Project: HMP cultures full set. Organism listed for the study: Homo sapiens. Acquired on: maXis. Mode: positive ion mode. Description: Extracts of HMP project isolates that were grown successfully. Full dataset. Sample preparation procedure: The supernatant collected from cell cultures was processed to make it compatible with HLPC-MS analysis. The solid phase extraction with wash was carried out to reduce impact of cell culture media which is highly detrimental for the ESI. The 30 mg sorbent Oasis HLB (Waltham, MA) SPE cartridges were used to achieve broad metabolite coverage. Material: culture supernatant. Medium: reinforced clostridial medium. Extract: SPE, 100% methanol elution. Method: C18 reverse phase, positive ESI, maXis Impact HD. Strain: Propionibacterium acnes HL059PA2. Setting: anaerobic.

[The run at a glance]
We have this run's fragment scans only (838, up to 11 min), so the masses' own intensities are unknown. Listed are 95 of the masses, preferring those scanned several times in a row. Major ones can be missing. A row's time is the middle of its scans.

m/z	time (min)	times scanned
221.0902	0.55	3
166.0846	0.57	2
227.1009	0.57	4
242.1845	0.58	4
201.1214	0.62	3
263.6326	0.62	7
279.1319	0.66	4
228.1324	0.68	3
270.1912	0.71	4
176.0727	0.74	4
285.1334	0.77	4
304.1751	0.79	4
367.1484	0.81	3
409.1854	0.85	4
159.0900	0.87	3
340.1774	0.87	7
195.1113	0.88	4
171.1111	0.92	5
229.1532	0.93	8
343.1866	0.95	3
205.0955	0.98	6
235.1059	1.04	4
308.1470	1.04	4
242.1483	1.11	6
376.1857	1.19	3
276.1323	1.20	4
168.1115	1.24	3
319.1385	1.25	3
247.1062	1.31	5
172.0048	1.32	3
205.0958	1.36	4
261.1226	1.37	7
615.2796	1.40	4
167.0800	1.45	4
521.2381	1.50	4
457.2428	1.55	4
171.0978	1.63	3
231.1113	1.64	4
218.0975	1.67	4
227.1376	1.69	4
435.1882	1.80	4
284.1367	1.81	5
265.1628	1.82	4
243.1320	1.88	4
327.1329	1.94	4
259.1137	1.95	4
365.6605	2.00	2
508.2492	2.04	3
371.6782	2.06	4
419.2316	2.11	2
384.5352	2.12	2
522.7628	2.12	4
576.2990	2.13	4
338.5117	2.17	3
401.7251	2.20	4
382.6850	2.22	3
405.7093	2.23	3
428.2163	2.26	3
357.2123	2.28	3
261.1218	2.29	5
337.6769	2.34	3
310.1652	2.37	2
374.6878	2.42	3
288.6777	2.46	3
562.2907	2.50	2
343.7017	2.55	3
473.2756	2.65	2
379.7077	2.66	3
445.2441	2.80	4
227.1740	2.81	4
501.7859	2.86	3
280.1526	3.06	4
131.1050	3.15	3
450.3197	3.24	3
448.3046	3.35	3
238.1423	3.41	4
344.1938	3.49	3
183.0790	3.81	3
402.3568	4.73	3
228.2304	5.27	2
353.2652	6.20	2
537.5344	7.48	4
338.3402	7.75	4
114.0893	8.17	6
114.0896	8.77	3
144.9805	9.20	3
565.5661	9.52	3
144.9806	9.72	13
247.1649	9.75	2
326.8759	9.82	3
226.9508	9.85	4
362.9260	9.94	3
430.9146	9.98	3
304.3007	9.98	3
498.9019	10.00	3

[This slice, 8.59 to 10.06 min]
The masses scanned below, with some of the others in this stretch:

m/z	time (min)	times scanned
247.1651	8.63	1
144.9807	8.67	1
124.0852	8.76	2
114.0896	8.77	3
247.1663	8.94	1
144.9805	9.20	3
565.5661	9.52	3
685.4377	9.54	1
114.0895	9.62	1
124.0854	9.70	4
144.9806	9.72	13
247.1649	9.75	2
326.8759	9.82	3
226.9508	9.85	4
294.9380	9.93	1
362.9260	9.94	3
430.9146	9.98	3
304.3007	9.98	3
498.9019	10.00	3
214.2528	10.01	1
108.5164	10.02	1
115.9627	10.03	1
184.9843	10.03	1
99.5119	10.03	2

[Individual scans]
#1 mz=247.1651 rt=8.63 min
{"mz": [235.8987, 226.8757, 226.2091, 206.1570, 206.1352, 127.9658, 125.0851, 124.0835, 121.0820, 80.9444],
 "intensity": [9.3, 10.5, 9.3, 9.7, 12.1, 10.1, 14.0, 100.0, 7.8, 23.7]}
Tentative composition C12H19N6+. This scan alone may not settle the call. Much of the strong signal is not assigned to this ion.

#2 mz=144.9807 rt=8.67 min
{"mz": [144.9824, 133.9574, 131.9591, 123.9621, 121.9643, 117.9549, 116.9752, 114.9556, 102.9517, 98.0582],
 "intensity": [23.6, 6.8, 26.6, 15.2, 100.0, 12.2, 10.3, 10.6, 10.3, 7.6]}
Reads as inorganic or metal-containing ion. Estimated probability 0.80.

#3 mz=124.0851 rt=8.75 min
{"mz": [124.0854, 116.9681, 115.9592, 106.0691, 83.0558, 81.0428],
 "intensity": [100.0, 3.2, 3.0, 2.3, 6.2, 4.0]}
Tentative composition C4H11N3Na+. This scan alone may not settle the call.

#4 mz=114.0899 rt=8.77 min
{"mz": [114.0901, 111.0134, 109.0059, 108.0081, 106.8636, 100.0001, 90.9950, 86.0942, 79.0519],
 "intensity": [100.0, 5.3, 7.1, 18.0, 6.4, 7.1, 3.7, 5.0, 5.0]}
Mass differences fit CO to 86.0942, H2O + NH3 to 79.0519.

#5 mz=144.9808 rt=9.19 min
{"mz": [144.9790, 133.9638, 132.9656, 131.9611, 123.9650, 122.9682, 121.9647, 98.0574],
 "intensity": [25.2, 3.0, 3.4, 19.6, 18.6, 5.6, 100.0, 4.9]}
Reads as inorganic or metal-containing ion. Estimated probability 0.80.

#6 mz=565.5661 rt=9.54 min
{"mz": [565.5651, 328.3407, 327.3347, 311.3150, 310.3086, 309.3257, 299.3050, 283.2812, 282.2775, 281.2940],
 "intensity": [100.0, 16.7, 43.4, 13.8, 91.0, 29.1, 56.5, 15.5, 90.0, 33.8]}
Likely N-[2-(hexadecanoylamino)ethyl]octadecanamide, CCCCCCCCCCCCCCCCCC(=O)NCCNC(=O)CCCCCCCCCCCCCCC or a close isomer (C36H72N2O2, [M+H]+). Estimated probability 0.73. Class: Fatty Acyls.

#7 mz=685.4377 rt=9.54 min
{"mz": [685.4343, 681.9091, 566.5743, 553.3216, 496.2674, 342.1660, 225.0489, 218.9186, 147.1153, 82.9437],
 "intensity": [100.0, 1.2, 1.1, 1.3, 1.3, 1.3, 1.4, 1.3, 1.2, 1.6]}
Tentative composition C42H63NaO4P+. This scan alone may not settle the call.

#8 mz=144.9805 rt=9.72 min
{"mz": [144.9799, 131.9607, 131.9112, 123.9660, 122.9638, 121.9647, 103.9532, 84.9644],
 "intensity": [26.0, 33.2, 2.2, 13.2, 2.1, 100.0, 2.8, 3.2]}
Reads as inorganic or metal-containing ion. Estimated probability 0.80.

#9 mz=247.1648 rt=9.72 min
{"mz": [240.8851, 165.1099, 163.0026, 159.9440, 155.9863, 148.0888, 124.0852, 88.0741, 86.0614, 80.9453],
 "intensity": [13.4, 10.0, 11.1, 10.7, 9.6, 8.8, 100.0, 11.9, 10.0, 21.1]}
Tentative composition C11H23N2O4+.

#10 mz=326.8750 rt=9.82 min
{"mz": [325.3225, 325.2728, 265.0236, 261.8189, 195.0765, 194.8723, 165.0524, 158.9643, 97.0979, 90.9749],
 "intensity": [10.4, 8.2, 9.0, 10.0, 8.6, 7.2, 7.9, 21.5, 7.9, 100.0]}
Likely salt cluster ion: C2H4O4Cl2F3Na3K+. This scan alone may not settle the call. Estimated probability 0.94.

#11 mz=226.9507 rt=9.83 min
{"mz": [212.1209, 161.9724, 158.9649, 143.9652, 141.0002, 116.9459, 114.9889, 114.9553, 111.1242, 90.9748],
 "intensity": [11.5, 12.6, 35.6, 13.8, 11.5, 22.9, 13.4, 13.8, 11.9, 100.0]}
Tentative composition C5H7O4S3+. This scan alone may not settle the call. Much of the strong signal is not assigned to this ion.

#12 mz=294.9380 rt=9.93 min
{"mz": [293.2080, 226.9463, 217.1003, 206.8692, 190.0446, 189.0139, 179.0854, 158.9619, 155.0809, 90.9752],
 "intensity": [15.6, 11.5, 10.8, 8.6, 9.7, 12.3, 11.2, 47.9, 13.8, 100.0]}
Tentative composition C6H8NaO6S3+. Another ion of the same compound would help confirm this. Much of the strong signal is not assigned to this ion.

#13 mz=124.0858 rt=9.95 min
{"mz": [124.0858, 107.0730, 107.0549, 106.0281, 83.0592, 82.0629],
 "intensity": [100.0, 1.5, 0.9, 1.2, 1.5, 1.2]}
Tentative composition C6H10N3+. The call may need more than this one scan.

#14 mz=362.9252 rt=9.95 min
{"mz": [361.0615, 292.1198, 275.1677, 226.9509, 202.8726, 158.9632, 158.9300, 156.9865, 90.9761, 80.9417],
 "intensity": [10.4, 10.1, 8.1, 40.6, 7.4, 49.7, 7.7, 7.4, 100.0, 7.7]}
Reads as salt cluster ion. Estimated probability 0.80.

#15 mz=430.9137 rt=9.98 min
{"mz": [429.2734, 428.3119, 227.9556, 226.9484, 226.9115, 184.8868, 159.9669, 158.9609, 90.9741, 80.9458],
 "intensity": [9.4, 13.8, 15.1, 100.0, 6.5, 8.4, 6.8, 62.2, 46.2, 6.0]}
Reads as salt cluster ion. Estimated probability 0.80.

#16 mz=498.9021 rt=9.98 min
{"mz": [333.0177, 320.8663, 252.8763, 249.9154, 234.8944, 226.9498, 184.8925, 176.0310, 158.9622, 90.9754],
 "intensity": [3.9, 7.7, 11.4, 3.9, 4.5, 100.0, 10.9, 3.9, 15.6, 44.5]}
Reads as salt cluster ion. Estimated probability 0.96.

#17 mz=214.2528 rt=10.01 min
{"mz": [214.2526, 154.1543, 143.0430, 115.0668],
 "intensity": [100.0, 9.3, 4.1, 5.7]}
The ion is C14H32N+.

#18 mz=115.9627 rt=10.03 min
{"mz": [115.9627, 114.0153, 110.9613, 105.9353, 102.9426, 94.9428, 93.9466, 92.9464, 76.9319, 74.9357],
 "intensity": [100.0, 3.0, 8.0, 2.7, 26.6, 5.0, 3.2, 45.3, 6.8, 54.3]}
Reads as inorganic or metal-containing ion. This scan alone may not settle the call. Estimated probability 0.74.

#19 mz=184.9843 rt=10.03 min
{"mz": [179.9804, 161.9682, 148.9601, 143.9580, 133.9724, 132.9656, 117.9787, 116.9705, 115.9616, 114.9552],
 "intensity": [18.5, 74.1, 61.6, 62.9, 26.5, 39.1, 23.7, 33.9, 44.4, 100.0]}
Reads as inorganic or metal-containing ion. Estimated probability 0.80.

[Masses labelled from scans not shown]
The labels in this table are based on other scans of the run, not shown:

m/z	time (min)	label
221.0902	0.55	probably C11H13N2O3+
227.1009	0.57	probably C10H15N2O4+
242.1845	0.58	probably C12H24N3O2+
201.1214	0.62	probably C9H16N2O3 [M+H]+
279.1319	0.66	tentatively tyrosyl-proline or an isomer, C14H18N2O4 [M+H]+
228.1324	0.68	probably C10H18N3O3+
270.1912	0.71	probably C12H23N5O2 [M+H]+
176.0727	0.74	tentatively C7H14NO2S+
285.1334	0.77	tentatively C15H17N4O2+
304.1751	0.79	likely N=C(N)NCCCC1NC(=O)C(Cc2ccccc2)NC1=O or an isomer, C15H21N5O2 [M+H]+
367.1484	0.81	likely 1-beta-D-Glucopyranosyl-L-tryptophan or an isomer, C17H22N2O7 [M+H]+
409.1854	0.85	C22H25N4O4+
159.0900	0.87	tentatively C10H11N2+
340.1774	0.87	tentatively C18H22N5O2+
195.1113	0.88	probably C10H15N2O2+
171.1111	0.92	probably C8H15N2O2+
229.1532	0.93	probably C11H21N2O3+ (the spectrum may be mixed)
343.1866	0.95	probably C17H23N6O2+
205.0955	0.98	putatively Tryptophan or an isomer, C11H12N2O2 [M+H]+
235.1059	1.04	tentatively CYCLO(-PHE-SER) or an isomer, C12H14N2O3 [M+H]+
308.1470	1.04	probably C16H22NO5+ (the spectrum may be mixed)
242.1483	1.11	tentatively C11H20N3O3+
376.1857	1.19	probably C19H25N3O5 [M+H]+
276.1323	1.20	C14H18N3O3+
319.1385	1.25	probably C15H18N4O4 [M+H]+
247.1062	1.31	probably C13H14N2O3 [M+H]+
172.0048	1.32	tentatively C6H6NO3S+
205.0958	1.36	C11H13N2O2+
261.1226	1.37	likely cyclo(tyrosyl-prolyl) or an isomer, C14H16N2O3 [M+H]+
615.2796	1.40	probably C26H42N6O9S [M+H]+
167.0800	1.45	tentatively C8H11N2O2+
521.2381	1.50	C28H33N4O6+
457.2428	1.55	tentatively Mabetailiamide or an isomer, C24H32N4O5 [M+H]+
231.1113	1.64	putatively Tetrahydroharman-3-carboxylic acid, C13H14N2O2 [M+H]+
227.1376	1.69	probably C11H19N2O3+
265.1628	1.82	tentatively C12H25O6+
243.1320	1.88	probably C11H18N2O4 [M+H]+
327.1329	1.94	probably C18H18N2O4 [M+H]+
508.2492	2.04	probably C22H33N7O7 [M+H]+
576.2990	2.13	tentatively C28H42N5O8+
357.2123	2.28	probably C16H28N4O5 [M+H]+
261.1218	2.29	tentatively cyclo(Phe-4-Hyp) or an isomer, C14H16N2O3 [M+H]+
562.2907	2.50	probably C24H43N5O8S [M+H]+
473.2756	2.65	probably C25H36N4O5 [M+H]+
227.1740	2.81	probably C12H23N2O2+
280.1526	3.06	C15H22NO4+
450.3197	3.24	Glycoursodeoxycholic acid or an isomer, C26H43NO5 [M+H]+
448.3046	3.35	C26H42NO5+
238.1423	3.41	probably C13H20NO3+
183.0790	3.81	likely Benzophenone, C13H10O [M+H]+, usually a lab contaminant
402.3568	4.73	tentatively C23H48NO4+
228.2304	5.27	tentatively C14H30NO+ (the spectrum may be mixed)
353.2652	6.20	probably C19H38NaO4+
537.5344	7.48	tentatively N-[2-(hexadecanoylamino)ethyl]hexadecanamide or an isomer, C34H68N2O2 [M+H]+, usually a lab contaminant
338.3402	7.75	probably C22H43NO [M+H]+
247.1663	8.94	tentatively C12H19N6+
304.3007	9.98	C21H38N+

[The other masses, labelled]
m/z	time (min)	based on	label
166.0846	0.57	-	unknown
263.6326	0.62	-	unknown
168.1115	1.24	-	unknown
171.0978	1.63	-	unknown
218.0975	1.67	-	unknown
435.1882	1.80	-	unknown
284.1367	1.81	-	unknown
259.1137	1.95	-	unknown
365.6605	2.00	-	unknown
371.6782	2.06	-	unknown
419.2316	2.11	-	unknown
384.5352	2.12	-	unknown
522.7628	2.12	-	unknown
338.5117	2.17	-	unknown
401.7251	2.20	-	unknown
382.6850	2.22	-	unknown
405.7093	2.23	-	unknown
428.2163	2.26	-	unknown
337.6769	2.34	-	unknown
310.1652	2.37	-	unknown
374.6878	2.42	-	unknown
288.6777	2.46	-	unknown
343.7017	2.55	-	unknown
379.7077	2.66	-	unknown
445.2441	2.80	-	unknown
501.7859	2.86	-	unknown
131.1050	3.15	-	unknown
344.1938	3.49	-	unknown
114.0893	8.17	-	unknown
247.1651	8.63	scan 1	tentatively C12H19N6+ (the spectrum may be mixed)
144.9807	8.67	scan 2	probably an inorganic or metal-containing ion
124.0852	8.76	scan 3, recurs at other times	tentatively C4H11N3Na+ (perhaps background, or a peak's tail)
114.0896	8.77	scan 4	unknown
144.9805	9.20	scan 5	probably an inorganic or metal-containing ion
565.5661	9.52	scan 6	likely N-[2-(hexadecanoylamino)ethyl]octadecanamide or an isomer, C36H72N2O2 [M+H]+, usually a lab contaminant
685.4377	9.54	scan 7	tentatively C42H63NaO4P+
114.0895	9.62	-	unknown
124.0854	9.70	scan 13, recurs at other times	tentatively C6H10N3+ (perhaps background, or a peak's tail)
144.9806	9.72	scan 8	probably an inorganic or metal-containing ion
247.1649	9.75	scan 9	tentatively C11H23N2O4+
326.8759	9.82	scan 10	probably a salt cluster ion
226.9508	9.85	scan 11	tentatively C5H7O4S3+ (the spectrum may be mixed)
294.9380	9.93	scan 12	tentatively C6H8NaO6S3+ (the spectrum may be mixed)
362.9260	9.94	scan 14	probably a salt cluster ion
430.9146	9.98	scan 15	probably a salt cluster ion
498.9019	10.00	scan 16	probably a salt cluster ion
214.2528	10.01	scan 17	probably C14H32N+
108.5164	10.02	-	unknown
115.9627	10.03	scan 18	probably an inorganic or metal-containing ion
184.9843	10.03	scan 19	probably an inorganic or metal-containing ion
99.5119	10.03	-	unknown